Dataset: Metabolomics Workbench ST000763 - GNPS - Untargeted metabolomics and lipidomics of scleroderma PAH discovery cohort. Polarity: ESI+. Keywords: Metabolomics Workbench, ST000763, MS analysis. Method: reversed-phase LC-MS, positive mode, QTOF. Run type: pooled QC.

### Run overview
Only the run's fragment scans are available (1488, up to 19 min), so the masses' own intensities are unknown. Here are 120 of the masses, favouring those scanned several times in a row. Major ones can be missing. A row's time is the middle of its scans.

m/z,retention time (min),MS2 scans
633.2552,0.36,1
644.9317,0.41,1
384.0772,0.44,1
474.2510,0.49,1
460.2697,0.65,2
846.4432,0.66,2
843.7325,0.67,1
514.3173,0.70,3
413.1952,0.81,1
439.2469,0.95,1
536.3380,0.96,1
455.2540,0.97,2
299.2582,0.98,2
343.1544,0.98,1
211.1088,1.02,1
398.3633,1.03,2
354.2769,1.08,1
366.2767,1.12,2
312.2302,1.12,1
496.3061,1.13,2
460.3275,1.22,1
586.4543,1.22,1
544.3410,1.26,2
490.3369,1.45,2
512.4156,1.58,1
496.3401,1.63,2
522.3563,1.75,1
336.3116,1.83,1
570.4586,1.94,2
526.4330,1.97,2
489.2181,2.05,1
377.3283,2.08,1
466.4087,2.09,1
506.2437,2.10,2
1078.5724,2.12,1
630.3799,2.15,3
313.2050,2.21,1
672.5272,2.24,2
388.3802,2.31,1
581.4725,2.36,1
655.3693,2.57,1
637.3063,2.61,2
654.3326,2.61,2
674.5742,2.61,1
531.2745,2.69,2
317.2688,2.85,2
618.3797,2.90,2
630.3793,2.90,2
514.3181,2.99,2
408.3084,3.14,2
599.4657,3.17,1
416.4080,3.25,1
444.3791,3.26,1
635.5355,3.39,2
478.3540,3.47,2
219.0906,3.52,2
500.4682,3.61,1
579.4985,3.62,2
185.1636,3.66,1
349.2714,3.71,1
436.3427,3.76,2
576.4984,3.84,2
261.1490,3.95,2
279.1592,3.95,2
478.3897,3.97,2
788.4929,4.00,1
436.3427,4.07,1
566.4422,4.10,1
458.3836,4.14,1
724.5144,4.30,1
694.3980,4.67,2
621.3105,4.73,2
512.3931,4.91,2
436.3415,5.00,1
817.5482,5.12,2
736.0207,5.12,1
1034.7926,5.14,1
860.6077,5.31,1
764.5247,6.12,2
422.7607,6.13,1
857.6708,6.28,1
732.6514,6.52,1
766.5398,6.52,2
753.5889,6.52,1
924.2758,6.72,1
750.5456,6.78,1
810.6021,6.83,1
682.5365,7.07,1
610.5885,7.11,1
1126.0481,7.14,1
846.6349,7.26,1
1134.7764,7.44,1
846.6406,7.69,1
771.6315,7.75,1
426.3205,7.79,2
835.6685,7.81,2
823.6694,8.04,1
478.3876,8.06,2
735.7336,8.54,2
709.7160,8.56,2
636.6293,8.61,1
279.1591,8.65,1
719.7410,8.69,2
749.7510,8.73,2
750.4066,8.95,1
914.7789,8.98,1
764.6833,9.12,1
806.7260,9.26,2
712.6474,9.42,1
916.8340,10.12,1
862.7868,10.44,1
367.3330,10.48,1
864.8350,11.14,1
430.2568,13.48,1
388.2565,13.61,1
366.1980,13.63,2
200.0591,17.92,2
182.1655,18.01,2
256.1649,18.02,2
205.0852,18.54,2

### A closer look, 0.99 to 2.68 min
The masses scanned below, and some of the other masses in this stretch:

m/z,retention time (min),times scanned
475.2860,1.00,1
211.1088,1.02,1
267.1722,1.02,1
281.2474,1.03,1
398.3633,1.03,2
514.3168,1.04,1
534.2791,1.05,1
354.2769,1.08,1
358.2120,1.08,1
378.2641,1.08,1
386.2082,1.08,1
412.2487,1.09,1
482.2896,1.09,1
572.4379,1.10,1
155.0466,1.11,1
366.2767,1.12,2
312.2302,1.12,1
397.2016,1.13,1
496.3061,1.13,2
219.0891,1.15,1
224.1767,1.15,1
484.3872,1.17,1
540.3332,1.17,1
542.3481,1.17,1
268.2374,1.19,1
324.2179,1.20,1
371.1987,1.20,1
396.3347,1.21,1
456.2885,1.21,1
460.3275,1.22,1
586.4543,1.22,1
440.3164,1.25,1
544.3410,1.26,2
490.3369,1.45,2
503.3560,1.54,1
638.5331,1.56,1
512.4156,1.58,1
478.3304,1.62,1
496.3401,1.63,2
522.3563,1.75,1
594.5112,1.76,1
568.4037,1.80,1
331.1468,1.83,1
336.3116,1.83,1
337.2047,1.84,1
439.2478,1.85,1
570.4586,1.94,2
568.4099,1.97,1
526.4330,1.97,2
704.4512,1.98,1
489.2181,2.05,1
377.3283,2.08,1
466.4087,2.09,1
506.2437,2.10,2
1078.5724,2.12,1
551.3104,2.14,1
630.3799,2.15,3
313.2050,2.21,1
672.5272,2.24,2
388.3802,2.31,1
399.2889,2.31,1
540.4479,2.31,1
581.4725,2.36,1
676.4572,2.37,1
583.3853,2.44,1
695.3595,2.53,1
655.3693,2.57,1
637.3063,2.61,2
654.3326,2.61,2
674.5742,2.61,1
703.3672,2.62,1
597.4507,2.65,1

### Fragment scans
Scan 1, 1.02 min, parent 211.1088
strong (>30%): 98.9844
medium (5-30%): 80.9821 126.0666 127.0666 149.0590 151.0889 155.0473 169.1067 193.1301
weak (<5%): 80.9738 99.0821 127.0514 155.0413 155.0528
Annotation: [M+H]+ of C8H19O4P; a weak lead is Di-n-butyl phosphate, CCCCOP(=O)(O)OCCCC or something close to it.
Ranked candidates for C8H19O4P [M+H]+:
0.44 Di-n-butyl phosphate, CCCCOP(=O)(O)OCCCC
0.09 bis(2-methylpropyl) hydrogen phosphate, CC(C)COP(=O)(O)OCC(C)C
0.47 none of these
Peak formulas, by exact mass:
155.0473 C4H12O4P+ (loss of C4H8)
127.0514 C3H12O3P+ (loss of C5H8O)
98.9844 H4O4P+ (loss of C8H16)

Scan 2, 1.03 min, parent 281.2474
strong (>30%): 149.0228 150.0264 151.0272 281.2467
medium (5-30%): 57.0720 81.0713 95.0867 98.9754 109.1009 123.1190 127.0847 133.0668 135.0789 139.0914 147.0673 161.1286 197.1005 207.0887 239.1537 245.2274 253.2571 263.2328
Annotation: Best ion formula, uncertain: C18H33O2+. This scan alone may not settle the call. Some main peaks are unassigned, so the spectrum may be mixed.

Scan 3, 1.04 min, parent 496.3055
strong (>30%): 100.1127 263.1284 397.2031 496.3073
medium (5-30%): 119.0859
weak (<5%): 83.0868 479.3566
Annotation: Ranked ion formulas (unconfirmed): C30H42NO5+ 0.64. If C30H42NO5+: assigned product ions: 397.2031 C24H29O5+, 263.1284 C15H19O4+, 119.0859 C9H11+, 100.1127 C6H14N+, 83.0868 C6H11+.

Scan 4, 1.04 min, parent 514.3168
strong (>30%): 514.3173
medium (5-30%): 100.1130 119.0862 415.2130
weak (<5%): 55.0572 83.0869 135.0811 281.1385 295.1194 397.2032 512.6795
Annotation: Ranked ion formulas (unconfirmed): C30H44NO6+ 0.74. If C30H44NO6+: fragments: 415.2130 C24H31O6+, 281.1385 C15H21O5+, 135.0811 C9H11O+, 119.0862 C9H11+, 100.1130 C6H14N+.

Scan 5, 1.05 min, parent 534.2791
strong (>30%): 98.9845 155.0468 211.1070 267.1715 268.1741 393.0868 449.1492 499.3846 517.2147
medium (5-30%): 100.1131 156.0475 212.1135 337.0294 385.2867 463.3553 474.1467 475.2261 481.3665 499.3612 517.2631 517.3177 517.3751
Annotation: Low-mass fragments fit 100.1131 C6H14N+.

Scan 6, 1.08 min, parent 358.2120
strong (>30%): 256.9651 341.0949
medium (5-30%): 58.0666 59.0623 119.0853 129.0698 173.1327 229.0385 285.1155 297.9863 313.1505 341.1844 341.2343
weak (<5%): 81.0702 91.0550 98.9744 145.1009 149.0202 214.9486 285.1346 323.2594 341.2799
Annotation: Low-mass fragments fit 173.1327 C13H17+, 129.0698 C10H9+, 119.0853 C9H11+.

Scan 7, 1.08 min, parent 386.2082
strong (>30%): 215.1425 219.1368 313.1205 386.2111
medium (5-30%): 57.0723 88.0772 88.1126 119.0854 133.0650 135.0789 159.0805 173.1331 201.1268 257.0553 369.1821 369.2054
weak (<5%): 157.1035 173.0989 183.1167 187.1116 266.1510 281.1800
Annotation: Formula only (level 4): C21H27N3O4, [M+H]+.
Peak formulas, by exact mass:
386.2111 precursor
369.2054 C21H27N3O3+•
369.1821 C21H25N2O4+ (loss of NH3)
313.1205 C17H17N2O4+ (loss of C4H11N)
266.1510 C13H20N3O3+ (loss of C8H8O)
257.0553 C13H9N2O4+ (loss of C8H19N)
219.1368 C12H17N3O+•
187.1116 C13H15O+ (loss of C8H13N3O3)
183.1167 C14H15+
173.1331 C13H17+
159.0805 C11H11O+
133.0650 C9H9O+
119.0854 C9H11+
88.1126 C5H14N+

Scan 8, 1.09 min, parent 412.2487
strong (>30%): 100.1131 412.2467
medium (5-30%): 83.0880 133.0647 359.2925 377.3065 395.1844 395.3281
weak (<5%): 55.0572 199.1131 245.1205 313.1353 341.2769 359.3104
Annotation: Low-mass fragments fit 100.1131 C6H14N+. Ranked ion formulas (unconfirmed): C25H34NO4+ 0.23.

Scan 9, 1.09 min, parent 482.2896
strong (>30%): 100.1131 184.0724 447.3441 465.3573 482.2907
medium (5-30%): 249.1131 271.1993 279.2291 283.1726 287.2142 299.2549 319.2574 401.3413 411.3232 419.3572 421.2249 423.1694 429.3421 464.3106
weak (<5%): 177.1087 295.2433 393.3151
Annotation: Low-mass fragments fit 100.1131 C6H14N+.

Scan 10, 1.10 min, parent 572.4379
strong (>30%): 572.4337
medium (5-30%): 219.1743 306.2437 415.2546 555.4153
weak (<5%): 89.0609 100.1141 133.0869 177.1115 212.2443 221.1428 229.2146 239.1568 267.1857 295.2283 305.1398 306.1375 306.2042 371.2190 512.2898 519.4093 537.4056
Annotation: Low-mass fragments fit 133.0869 C6H13O3+, 89.0609 C4H9O2+. Commonly read as 133.0869 (polyethylene glycol unit), though other structures fit.

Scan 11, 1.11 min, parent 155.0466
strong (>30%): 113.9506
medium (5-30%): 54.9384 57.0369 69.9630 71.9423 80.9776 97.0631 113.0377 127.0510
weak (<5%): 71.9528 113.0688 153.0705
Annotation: Reads as inorganic or metal-containing ion.

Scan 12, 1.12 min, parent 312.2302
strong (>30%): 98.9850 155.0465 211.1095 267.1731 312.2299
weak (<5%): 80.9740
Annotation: Ion C14H35NO4P+, likely [M+NH4]+ of C14H31O4P; structure open.
Ranked candidates for C14H31O4P [M+NH4]+:
0.11 dibutyl hexyl phosphate, CCCCCCOP(=O)(OCCCC)OCCCC
0.04 butyl ethyl octyl phosphate, CCCCCCCCOP(=O)(OCC)OCCCC
0.85 none of these
Peak formulas, by exact mass:
312.2299 precursor
267.1731 C12H28O4P+ (loss of C2H7N)
211.1095 C8H20O4P+ (loss of C6H15N)
155.0465 C4H12O4P+ (loss of C10H23N)
98.9850 H4O4P+

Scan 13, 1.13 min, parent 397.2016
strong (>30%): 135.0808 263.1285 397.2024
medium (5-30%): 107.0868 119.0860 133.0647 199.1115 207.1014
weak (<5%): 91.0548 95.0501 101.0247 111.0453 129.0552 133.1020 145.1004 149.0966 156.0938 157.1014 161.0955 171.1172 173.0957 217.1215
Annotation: Best ion formula, uncertain: C24H29O5+.
Ranked candidates for C24H30O6 [M+H-H2O]+:
0.10 Dimethyldibenzylidene sorbitol, Cc1ccc(C2OC3COC(c4ccc(C)c(C)c4)OC3C(C(O)CO)O2)cc1C
0.03 Cc1cc(C)cc(C2OC3COC(c4cc(C)cc(C)c4)OC3C(C(O)CO)O2)c1
0.87 none of these
Peak formulas, by exact mass:
397.2024 precursor
263.1285 C15H19O4+ (loss of C9H10O)
207.1014 C12H15O3+ (loss of C12H14O2)
199.1115 C14H15O+ (loss of C10H14O4)
173.0957 C12H13O+
171.1172 C13H15+
157.1014 C12H13+
149.0966 C10H13O+
135.0808 C9H11O+
133.1020 C10H13+
133.0647 C9H9O+
129.0552 C6H9O3+
119.0860 C9H11+
111.0453 C6H7O2+
107.0868 C8H11+
95.0501 C6H7O+
91.0548 C7H7+

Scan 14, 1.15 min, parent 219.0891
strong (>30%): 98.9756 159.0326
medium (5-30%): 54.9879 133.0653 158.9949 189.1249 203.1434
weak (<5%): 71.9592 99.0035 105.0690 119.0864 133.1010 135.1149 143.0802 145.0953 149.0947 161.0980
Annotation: Reads as metal adduct ion.

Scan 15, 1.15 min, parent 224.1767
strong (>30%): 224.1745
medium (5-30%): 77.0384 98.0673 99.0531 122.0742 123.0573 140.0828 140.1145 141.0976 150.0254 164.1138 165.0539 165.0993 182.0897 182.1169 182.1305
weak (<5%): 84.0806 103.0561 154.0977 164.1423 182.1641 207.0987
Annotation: Neutral losses: C3H6 to 182.1305. Low-mass fragments fit 154.0977 C7H12N3O+, 84.0806 C5H10N+, 77.0384 C6H5+. Commonly read as 84.0806 (lysine or pipecolate immonium), though other structures fit.

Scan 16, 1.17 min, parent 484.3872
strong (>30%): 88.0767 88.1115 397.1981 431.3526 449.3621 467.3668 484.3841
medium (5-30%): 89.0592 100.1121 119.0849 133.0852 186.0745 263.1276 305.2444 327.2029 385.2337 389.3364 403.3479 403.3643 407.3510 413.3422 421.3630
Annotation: Low-mass fragments fit 119.0849 C9H11+, 100.1121 C6H14N+, 89.0592 C4H9O2+, 88.1115 C5H14N+, 88.0767 C4H10NO+.

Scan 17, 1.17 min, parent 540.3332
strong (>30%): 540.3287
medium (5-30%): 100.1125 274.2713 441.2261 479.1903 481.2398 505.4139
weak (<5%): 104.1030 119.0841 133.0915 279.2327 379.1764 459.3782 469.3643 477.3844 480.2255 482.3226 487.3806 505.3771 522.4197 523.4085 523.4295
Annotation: Low-mass fragments fit 100.1125 C6H14N+.

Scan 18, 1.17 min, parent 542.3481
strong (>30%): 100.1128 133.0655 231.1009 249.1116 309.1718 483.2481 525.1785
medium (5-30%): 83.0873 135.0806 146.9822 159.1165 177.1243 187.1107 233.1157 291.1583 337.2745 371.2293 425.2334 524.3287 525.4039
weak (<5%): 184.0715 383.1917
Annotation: Low-mass fragments fit 159.1165 C12H15+, 100.1128 C6H14N+.

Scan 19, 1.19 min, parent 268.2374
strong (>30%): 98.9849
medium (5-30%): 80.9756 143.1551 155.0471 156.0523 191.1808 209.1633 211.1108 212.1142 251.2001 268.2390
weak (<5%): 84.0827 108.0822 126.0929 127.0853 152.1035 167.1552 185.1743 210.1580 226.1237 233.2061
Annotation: Neutral losses: C3H9N to 209.1633. Low-mass fragments fit 143.1551 C8H19N2+.

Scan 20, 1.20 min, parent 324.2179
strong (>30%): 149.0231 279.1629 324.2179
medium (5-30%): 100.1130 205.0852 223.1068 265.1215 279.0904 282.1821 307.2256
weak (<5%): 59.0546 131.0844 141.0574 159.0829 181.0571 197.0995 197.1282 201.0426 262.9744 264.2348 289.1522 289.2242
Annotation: Ion formula C18H30NO4+; adduct and structure open. This scan alone may not settle the call.

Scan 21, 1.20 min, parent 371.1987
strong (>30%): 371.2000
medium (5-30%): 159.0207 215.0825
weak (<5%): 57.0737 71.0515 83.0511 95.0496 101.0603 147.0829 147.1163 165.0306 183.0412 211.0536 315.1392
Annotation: Reads as metal adduct ion.

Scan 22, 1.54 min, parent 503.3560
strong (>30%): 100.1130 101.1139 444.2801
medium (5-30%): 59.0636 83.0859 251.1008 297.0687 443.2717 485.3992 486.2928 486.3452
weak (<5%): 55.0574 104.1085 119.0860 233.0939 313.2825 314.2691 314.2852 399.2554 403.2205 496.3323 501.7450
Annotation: Best ion formula, uncertain: C25H52NaO8+. This ion alone may not settle the call.

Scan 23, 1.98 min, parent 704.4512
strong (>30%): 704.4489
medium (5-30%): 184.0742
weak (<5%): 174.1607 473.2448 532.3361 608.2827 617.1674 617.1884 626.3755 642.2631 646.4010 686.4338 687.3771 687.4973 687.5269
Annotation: Likely the lipid PS 30:2 (C36H66NO10P, [M+H]+).
Peak formulas, by exact mass:
704.4489 precursor
184.0742 C5H15NO4P+

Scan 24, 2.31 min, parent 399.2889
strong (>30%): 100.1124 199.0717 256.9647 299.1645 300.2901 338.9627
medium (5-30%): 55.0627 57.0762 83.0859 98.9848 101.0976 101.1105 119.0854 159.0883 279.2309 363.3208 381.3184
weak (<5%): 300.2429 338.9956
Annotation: Low-mass fragments fit 119.0854 C9H11+, 100.1124 C6H14N+, 83.0859 C6H11+.

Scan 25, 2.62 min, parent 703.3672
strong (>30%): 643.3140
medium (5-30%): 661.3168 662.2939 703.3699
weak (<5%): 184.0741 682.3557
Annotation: Not annotated.

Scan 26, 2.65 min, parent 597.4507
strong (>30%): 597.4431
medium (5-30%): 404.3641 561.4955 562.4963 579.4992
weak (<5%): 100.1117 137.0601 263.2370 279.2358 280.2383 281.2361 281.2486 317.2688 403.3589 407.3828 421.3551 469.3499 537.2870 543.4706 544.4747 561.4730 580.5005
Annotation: Neutral losses: HCl to 561.4730. Low-mass fragments fit 100.1117 C6H14N+.

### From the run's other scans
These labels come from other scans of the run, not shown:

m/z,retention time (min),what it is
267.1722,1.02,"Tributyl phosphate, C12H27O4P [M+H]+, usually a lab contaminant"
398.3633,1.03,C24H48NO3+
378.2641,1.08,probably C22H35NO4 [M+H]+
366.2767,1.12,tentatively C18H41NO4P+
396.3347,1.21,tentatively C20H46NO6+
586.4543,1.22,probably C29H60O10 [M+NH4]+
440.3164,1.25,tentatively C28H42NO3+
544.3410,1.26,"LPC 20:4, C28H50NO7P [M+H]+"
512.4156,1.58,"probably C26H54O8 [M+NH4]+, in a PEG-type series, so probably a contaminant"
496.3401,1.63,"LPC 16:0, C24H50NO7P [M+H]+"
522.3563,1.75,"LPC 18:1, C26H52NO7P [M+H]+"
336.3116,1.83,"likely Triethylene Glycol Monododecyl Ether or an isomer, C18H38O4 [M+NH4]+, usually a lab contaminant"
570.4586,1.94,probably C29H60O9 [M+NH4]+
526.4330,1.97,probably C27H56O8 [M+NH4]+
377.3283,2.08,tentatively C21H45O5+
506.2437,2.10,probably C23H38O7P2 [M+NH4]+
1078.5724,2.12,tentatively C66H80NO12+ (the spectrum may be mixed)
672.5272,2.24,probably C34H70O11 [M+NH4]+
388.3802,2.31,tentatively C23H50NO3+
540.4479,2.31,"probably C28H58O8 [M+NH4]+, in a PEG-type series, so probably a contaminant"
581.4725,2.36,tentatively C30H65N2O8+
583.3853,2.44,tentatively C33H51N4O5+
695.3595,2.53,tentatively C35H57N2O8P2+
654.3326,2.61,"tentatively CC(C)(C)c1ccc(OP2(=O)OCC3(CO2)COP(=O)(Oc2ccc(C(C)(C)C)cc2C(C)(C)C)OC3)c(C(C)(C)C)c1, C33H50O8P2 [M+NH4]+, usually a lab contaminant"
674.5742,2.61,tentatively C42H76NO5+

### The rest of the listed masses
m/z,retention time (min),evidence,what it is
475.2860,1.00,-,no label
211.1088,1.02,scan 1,"tentatively Di-n-butyl phosphate or an isomer, C8H19O4P [M+H]+, usually a lab contaminant"
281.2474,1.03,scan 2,tentatively C18H33O2+ (the spectrum may be mixed)
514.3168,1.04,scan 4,no label
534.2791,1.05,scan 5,no label
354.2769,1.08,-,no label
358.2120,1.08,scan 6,no label
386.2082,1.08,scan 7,probably C21H27N3O4 [M+H]+
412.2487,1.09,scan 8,no label
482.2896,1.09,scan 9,no label
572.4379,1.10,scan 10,no label
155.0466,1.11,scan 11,probably an inorganic or metal-containing ion
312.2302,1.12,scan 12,probably C14H31O4P [M+NH4]+
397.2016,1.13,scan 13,tentatively C24H29O5+
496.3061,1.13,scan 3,no label
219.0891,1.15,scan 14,probably a metal adduct ion
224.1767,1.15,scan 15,no label
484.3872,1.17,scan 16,no label
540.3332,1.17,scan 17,no label
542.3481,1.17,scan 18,no label
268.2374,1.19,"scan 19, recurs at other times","no label (perhaps background, or a peak's tail)"
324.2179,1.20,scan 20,probably C18H30NO4+
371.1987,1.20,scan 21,probably a metal adduct ion
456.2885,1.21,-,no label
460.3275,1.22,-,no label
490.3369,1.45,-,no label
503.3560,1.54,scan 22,tentatively C25H52NaO8+
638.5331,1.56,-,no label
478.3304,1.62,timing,probably [M+H-H2O]+ of the molecule that gives 496.3401 (LPC 16:0)
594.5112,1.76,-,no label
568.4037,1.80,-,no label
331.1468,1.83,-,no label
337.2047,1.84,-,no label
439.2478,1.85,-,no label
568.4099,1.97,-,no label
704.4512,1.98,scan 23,"likely PS 30:2, C36H66NO10P [M+H]+"
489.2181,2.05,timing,probably [M+H]+ of the molecule that gives 506.2437 (C23H38O7P2)
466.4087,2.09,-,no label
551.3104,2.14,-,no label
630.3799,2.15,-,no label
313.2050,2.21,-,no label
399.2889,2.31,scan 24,no label
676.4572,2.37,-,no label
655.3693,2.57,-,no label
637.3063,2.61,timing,"probably [M+H]+ of the molecule that gives 654.3326 (C33H50O8P2), usually a lab contaminant"
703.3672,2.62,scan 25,no label
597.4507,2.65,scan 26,no label

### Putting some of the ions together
- At 1.63 min, 2 masses probably come from one molecule, LPC 16:0 (C24H50NO7P): 496.3401 [M+H]+ and 478.3304 [M+H-H2O]+.
- At 2.10 min, 2 masses probably come from one molecule, C23H38O7P2: 506.2437 [M+NH4]+ and 489.2181 [M+H]+.
- At 2.61 min, 2 masses probably come from one molecule, tentatively CC(C)(C)c1ccc(OP2(=O)OCC3(CO2)COP(=O)(Oc2ccc(C(C)(C)C)cc2C(C)(C)C)OC3)c(C(C)(C)C)c1 (C33H50O8P2), usually a lab contaminant: 654.3326 [M+NH4]+ and 637.3063 [M+H]+.